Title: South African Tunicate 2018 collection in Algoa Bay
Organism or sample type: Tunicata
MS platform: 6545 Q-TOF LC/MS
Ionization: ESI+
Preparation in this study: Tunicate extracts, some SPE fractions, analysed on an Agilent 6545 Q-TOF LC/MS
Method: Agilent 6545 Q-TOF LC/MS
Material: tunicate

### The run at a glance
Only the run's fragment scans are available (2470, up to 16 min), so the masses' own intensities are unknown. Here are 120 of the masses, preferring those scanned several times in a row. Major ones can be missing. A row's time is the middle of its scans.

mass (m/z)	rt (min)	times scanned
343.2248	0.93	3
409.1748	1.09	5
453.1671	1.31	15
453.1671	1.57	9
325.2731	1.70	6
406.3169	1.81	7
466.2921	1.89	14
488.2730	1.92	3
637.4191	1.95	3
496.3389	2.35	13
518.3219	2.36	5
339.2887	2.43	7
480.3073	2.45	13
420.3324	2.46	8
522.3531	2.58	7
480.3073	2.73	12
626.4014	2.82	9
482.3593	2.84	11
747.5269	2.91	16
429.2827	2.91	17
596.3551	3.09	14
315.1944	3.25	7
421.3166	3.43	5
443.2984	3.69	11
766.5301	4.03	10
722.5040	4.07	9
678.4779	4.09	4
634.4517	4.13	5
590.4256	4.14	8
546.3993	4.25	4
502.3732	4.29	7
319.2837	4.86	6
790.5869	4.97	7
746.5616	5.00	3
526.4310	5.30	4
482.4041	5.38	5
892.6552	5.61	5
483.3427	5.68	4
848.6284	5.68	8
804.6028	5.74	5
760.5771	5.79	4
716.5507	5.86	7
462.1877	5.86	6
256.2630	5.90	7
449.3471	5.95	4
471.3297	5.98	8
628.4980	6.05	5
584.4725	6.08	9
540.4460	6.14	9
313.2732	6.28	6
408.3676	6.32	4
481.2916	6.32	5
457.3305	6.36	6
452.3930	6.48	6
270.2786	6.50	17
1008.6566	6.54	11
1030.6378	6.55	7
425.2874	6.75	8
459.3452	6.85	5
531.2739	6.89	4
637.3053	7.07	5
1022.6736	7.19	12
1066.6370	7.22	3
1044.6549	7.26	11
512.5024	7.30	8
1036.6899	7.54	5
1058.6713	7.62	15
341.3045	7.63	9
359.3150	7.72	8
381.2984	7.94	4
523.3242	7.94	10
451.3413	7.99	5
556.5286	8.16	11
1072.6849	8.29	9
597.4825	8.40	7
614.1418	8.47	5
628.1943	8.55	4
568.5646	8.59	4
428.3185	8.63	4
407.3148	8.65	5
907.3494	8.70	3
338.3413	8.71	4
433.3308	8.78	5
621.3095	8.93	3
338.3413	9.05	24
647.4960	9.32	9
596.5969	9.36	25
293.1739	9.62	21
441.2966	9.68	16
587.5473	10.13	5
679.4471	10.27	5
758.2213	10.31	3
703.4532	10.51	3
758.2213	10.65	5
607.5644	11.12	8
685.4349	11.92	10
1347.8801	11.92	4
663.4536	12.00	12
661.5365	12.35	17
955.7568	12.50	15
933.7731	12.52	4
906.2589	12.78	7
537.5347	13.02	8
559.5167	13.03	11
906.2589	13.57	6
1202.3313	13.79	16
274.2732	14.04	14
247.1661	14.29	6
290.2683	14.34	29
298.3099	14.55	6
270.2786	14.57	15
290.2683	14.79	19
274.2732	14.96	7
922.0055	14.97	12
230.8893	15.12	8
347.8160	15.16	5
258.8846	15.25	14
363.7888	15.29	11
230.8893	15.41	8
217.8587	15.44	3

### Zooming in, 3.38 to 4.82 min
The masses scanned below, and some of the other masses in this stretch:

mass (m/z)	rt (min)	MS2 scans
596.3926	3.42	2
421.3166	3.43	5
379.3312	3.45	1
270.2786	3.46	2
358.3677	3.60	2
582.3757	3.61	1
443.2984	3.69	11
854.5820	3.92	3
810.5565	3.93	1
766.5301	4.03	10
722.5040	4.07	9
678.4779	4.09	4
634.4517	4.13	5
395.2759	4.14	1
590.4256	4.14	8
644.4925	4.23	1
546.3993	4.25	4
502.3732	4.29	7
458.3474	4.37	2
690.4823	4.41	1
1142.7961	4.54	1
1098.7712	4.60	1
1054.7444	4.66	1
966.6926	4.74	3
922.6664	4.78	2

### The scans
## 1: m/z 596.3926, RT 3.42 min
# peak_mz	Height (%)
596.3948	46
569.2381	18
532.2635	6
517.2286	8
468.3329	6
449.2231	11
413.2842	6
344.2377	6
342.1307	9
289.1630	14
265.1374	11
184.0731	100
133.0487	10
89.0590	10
Tentative composition C29H59NO9P+. Confidence 0.53.
Peak assignments: 89.0590 = C4H9O2+; 133.0487 = C5H9O4+; 184.0731 = C5H15NO4P+; 289.1630 = C14H25O6+; 342.1307 = C12H25NO8P+; 468.3329 = C26H46NO6+; 596.3948 = precursor

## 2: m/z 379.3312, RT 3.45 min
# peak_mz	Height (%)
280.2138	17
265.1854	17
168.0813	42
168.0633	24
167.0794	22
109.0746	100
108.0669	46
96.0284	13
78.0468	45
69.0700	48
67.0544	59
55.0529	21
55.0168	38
Fragments with one fitting formula: 69.0700 C5H9+, 67.0544 C5H7+.

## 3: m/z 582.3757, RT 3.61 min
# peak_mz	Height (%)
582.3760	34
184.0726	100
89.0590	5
Tentative composition C28H57NO9P+. Confidence 0.69. Class: Glycerophospholipids.
Peak assignments: 89.0590 = C4H9O2+; 184.0726 = C5H15NO4P+; 582.3760 = precursor

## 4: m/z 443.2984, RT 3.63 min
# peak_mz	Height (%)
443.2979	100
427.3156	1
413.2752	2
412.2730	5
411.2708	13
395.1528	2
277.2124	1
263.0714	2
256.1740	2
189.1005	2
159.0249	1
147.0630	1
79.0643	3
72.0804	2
Neutral losses: CH4O to 411.2708. Fragments with one fitting formula: 72.0804 C4H10N+.

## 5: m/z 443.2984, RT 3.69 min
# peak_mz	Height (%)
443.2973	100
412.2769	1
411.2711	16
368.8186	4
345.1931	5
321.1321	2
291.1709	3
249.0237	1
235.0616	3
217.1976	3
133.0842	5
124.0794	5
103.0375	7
Tentative composition C24H43O7+. This scan alone may not settle the call.

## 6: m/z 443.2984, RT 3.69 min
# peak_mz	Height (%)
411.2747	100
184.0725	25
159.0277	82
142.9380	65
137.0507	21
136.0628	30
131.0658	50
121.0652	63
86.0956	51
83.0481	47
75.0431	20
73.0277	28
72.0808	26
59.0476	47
Fragments with one fitting formula: 121.0652 C8H9O+, 86.0956 C5H12N+, 75.0431 C3H7O2+, 73.0277 C3H5O2+, 72.0808 C4H10N+.

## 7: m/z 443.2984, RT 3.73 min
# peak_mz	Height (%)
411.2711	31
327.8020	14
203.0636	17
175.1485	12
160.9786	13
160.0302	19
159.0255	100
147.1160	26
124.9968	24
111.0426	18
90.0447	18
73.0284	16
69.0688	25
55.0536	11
Tentative formulas, best first: C22H44NaO7+ 0.10. Neutral losses: CH4O to 411.2711. Fragments with one fitting formula: 147.1160 C11H15+, 73.0284 C3H5O2+, 55.0536 C4H7+.

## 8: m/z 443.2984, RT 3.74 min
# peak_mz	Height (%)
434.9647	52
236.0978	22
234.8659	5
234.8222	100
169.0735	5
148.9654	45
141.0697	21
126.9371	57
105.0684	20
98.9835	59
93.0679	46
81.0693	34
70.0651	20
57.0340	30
Fragments with one fitting formula: 141.0697 C11H9+, 81.0693 C6H9+, 70.0651 C4H8N+, 57.0340 C3H5O+.

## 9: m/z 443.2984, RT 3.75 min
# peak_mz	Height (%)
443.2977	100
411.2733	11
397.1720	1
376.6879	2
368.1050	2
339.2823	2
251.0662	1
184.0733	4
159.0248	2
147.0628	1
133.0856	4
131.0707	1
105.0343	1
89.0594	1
Tentative formulas, best first: C22H44NaO7+ 0.11. Neutral losses: CH4O to 411.2733. Fragments with one fitting formula: 131.0707 C6H11O3+, 89.0594 C4H9O2+.

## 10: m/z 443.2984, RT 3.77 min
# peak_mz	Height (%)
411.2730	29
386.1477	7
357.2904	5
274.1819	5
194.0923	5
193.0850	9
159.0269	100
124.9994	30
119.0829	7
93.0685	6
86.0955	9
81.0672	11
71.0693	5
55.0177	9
Tentative formulas, best first: C22H44NaO7+ 0.29. Neutral losses: CH4O to 411.2730. Fragments with one fitting formula: 86.0955 C5H12N+, 55.0177 C3H3O+.

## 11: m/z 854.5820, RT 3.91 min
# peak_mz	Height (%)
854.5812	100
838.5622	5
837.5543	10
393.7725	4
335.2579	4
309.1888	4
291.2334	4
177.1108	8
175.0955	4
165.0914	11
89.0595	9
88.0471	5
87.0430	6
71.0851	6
Neutral losses: NH3 to 837.5543. Fragments with one fitting formula: 89.0595 C4H9O2+, 71.0851 C5H11+.

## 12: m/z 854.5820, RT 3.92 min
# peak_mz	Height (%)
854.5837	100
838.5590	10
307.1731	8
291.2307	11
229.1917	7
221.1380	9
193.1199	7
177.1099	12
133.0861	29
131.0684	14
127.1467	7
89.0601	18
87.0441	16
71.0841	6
Tentatively CCCCCCCCCc1ccc(OCCOCCOCCOCCOCCOCCOCCOCCOCCOCCOCCOCCOCCOCCO)cc1 (C43H80O15, [M+NH4]+). This scan alone may not settle the call. Confidence 0.62.
Candidates for C43H80O15 [M+NH4]+, with the chance of each: CCCCCCCCCc1ccc(OCCOCCOCCOCCOCCOCCOCCOCCOCCOCCOCCOCCOCCOCCO)cc1: 62%; none of these: 38%
Peak assignments: 87.0441 = C4H7O2+; 89.0601 = C4H9O2+; 133.0861 = C6H13O3+; 221.1380 = C10H21O5+; 291.2307 = C19H31O2+; 854.5837 = precursor

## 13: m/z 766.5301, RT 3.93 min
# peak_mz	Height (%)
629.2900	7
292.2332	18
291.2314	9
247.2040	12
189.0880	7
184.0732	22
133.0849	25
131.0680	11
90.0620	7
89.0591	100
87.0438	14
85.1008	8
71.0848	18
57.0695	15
Tentative composition C39H76NO13+. Confidence 0.84.
Candidates for C39H72O13 [M+NH4]+, with the chance of each: CCCCCCCCCc1ccc(OCCOCCOCCOCCOCCOCCOCCOCCOCCOCCOCCOCCO)cc1: 15%; none of these: 85%
Peak assignments: 57.0695 = C4H9+; 71.0848 = C5H11+; 85.1008 = C6H13+; 87.0438 = C4H7O2+; 89.0591 = C4H9O2+; 133.0849 = C6H13O3+; 291.2314 = C19H31O2+

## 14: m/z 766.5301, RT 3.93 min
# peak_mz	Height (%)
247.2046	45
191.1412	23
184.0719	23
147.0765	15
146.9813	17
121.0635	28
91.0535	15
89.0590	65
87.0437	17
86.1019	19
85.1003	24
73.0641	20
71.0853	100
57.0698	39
C39H76NO13+; most likely C39H72O13 as [M+NH4]+. No structure assigned. Confidence 0.75.
Candidates for C39H72O13 [M+NH4]+, with the chance of each: CCCCCCCCCc1ccc(OCCOCCOCCOCCOCCOCCOCCOCCOCCOCCOCCOCCO)cc1: 44%; CCC(C)CCC(CC)c1ccc(OCCOCCOCCOCCOCCOCCOCCOCCOCCOCCOCCOCCO)cc1: 3%; none of these: 53%
Peak assignments: 57.0698 = C4H9+; 71.0853 = C5H11+; 73.0641 = C4H9O+; 85.1003 = C6H13+; 87.0437 = C4H7O2+; 89.0590 = C4H9O2+; 91.0535 = C7H7+; 247.2046 = C17H27O+

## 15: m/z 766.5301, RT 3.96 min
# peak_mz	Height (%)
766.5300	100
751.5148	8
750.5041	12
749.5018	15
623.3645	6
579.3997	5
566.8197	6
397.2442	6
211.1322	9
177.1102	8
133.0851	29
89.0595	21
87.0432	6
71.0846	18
C39H76NO13+; most likely C39H72O13 as [M+NH4]+. No structure assigned. Confidence 0.79.
Candidates for C39H72O13 [M+NH4]+, with the chance of each: CCCCCCCCCc1ccc(OCCOCCOCCOCCOCCOCCOCCOCCOCCOCCOCCOCCO)cc1: 38%; none of these: 62%
Peak assignments: 71.0846 = C5H11+; 87.0432 = C4H7O2+; 89.0595 = C4H9O2+; 133.0851 = C6H13O3+; 211.1322 = C12H19O3+; 397.2442 = C18H37O9+; 623.3645 = C30H55O13+; 749.5018 = C39H73O13+ (loss of NH3); 766.5300 = precursor

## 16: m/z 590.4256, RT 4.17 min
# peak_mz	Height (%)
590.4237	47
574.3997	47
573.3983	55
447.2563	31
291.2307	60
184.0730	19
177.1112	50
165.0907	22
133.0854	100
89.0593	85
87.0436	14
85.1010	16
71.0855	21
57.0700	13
C31H60NO9+; most likely C31H56O9 as [M+NH4]+. No structure assigned. Confidence 0.74.
Candidates for C31H56O9 [M+NH4]+, with the chance of each: CCCCCCC(C)(C)c1ccc(OCCOCCOCCOCCOCCOCCOCCOCCO)cc1: 19%; CCCCCCCCCc1ccc(OCCOCCOCCOCCOCCOCCOCCOCCO)cc1: 18%; none of these: 63%
Peak assignments: 57.0700 = C4H9+; 71.0855 = C5H11+; 85.1010 = C6H13+; 87.0436 = C4H7O2+; 165.0907 = C10H13O2+; 291.2307 = C19H31O2+; 447.2563 = C22H39O9+; 573.3983 = C31H57O9+ (loss of NH3); 590.4237 = precursor

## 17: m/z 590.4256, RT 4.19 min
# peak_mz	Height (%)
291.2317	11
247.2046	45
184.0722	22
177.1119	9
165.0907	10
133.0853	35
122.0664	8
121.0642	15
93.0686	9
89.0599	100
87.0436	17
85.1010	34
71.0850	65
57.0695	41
Composition C31H60NO9+; not identified further. Confidence 1.00. Class: Phenol ethers.
Peak assignments: 57.0695 = C4H9+; 71.0850 = C5H11+; 85.1010 = C6H13+; 87.0436 = C4H7O2+; 121.0642 = C8H9O+; 165.0907 = C10H13O2+; 247.2046 = C17H27O+; 291.2317 = C19H31O2+

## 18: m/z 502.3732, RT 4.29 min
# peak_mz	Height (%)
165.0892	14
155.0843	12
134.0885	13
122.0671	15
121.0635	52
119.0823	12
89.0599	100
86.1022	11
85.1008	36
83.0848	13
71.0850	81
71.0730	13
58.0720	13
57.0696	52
Composition C27H52NO7+; not identified further. Confidence 0.94.
Candidates for C27H48O7 [M+NH4]+, with the chance of each: CCCCCCCCCc1ccc(OCCOCCOCCOCCOCCOCCO)cc1: 38%; CCCCCCCCCc1ccccc1OCCOCCOCCOCCOCCOCCO: 23%; CCCCCCC(C)(C)c1ccc(OCCOCCOCCOCCOCCOCCO)cc1: 6%; none of these: 33%
Peak assignments: 57.0696 = C4H9+; 71.0850 = C5H11+; 83.0848 = C6H11+; 85.1008 = C6H13+

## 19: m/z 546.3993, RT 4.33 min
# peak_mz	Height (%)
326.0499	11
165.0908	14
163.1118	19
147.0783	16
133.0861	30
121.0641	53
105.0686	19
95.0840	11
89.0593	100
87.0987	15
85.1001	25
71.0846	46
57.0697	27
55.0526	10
C29H56NO8+; most likely C29H52O8 as [M+NH4]+. No structure assigned. Confidence 0.79.
Candidates for C29H52O8 [M+NH4]+, with the chance of each: CCCCCCCCCc1ccc(OCCOCCOCCOCCOCCOCCOCCO)cc1: 20%; none of these: 80%
Peak assignments: 57.0697 = C4H9+; 71.0846 = C5H11+; 121.0641 = C8H9O+; 163.1118 = C11H15O+; 165.0908 = C10H13O2+

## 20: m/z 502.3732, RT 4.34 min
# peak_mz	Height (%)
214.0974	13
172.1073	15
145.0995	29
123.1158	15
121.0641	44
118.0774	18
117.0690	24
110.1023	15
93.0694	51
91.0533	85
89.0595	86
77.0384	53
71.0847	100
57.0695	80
Tentative composition C27H52NO7+. This scan alone may not settle the call. Confidence 0.82.
Candidates for C27H48O7 [M+NH4]+, with the chance of each: CCCCCCCCCc1ccc(OCCOCCOCCOCCOCCOCCO)cc1: 27%; CCCCCCCCCc1ccccc1OCCOCCOCCOCCOCCOCCO: 14%; CCCCCCC(C)(C)c1ccc(OCCOCCOCCOCCOCCOCCO)cc1: 3%; none of these: 56%
Peak assignments: 57.0695 = C4H9+; 71.0847 = C5H11+; 77.0384 = C6H5+; 91.0533 = C7H7+; 93.0694 = C7H9+; 117.0690 = C9H9+; 118.0774 = C9H10+•; 121.0641 = C8H9O+; 123.1158 = C9H15+

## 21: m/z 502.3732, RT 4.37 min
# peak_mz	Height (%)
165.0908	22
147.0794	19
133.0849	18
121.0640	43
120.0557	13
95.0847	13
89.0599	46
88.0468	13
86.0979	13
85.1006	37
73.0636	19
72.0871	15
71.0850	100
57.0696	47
Tentative composition C27H52NO7+. Confidence 0.84.
Candidates for C27H48O7 [M+NH4]+, with the chance of each: CCCCCCCCCc1ccc(OCCOCCOCCOCCOCCOCCO)cc1: 38%; CCCCCCCCCc1ccccc1OCCOCCOCCOCCOCCOCCO: 20%; CCCCCCC(C)(C)c1ccc(OCCOCCOCCOCCOCCOCCO)cc1: 5%; none of these: 37%
Peak assignments: 57.0696 = C4H9+; 71.0850 = C5H11+; 85.1006 = C6H13+; 95.0847 = C7H11+; 121.0640 = C8H9O+; 147.0794 = C10H11O+; 165.0908 = C10H13O2+

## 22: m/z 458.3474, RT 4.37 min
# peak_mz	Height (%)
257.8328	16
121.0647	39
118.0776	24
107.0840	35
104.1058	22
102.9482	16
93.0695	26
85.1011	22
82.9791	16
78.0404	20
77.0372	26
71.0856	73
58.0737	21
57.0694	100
Tentative composition C25H48NO6+. Confidence 0.60.
Peak assignments: 57.0694 = C4H9+; 71.0856 = C5H11+; 85.1011 = C6H13+; 93.0695 = C7H9+; 118.0776 = C9H10+•; 121.0647 = C8H9O+

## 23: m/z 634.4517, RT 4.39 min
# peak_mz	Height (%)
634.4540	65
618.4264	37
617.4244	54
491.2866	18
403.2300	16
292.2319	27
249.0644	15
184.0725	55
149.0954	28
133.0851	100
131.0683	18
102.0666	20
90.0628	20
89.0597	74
Neutral losses: NH3 to 617.4244. Fragments with one fitting formula: 89.0597 C4H9O2+.

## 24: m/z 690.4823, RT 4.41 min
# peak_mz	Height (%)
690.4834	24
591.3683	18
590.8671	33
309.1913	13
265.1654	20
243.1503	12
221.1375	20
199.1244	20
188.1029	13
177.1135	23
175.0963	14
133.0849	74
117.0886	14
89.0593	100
Fragments with one fitting formula: 89.0593 C4H9O2+.

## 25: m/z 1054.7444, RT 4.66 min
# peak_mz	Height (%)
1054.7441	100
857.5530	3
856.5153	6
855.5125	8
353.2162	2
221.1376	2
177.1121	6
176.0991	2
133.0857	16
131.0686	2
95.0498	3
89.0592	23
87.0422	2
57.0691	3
Fragments with one fitting formula: 95.0498 C6H7O+, 89.0592 C4H9O2+, 57.0691 C4H9+.

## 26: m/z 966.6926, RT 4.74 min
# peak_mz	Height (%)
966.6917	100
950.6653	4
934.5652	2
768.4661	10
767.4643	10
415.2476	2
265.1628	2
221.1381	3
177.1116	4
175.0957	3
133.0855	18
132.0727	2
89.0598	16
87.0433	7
Fragments with one fitting formula: 89.0598 C4H9O2+, 87.0433 C4H7O2+.

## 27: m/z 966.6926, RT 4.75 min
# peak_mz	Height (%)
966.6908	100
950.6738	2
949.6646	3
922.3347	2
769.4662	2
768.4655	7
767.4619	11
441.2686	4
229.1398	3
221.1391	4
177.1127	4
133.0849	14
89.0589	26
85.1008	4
Tentative composition C47H100NO18+. Confidence 0.58.
Candidates for C47H96O18 [M+NH4]+, with the chance of each: CCCCCCCCCCCCCOCCOCCOCCOCCOCCOCCOCCOCCOCCOCCOCCOCCOCCOCCOCCOCCOCCO: 14%; CC(C)CCCCCCCCCCOCCOCCOCCOCCOCCOCCOCCOCCOCCOCCOCCOCCOCCOCCOCCOCCOCCO: 10%; none of these: 76%
Peak assignments: 85.1008 = C6H13+; 89.0589 = C4H9O2+; 133.0849 = C6H13O3+; 177.1127 = C8H17O4+; 221.1391 = C10H21O5+; 441.2686 = C20H41O10+; 767.4619 = C34H71O18+; 949.6646 = C47H97O18+ (loss of NH3); 966.6908 = precursor

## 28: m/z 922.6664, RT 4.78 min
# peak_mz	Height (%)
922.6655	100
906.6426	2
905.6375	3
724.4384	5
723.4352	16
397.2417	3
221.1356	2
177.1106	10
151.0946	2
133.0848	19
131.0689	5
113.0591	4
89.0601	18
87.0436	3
C45H96NO17+; most likely C45H92O17 as [M+NH4]+. No structure assigned. This scan alone may not settle the call. Confidence 0.80.
Candidates for C45H92O17 [M+NH4]+, with the chance of each: CCCCCCCCCCCCCOCCOCCOCCOCCOCCOCCOCCOCCOCCOCCOCCOCCOCCOCCOCCOCCO: 30%; none of these: 70%
Peak assignments: 87.0436 = C4H7O2+; 89.0601 = C4H9O2+; 113.0591 = C6H9O2+; 397.2417 = C18H37O9+; 723.4352 = C32H67O17+; 905.6375 = C45H93O17+ (loss of NH3); 922.6655 = precursor

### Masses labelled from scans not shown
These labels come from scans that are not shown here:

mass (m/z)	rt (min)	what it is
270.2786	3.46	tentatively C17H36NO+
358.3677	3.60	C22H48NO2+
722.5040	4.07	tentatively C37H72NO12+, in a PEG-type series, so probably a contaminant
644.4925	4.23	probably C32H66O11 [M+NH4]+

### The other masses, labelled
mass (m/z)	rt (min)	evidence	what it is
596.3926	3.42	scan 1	tentatively C29H59NO9P+
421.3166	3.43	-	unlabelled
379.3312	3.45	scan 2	unlabelled
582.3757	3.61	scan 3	tentatively C28H57NO9P+
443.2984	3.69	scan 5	tentatively C24H43O7+
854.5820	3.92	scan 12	tentatively CCCCCCCCCc1ccc(OCCOCCOCCOCCOCCOCCOCCOCCOCCOCCOCCOCCOCCOCCO)cc1, C43H80O15 [M+NH4]+, usually a lab contaminant
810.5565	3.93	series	probably an ethoxylated polymer, one of a series 44.026 Da apart in neutral mass
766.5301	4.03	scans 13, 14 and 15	probably C39H72O13 [M+NH4]+, in a PEG-type series, so probably a contaminant
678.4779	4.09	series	probably an ethoxylated polymer, one of a series 44.026 Da apart in neutral mass
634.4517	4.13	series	probably an ethoxylated polymer, one of a series 44.026 Da apart in neutral mass
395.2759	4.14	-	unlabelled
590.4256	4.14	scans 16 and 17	probably C31H56O9 [M+NH4]+, in a PEG-type series, so probably a contaminant
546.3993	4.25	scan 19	probably C29H52O8 [M+NH4]+, in a PEG-type series, so probably a contaminant
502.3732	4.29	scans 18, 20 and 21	C27H52NO7+, in a PEG-type series, so probably a contaminant
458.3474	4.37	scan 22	tentatively C25H48NO6+, in a PEG-type series, so probably a contaminant
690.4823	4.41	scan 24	unlabelled
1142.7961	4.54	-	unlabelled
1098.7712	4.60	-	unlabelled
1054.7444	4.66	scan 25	unlabelled
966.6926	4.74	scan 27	tentatively C47H100NO18+
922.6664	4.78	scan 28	probably C45H92O17 [M+NH4]+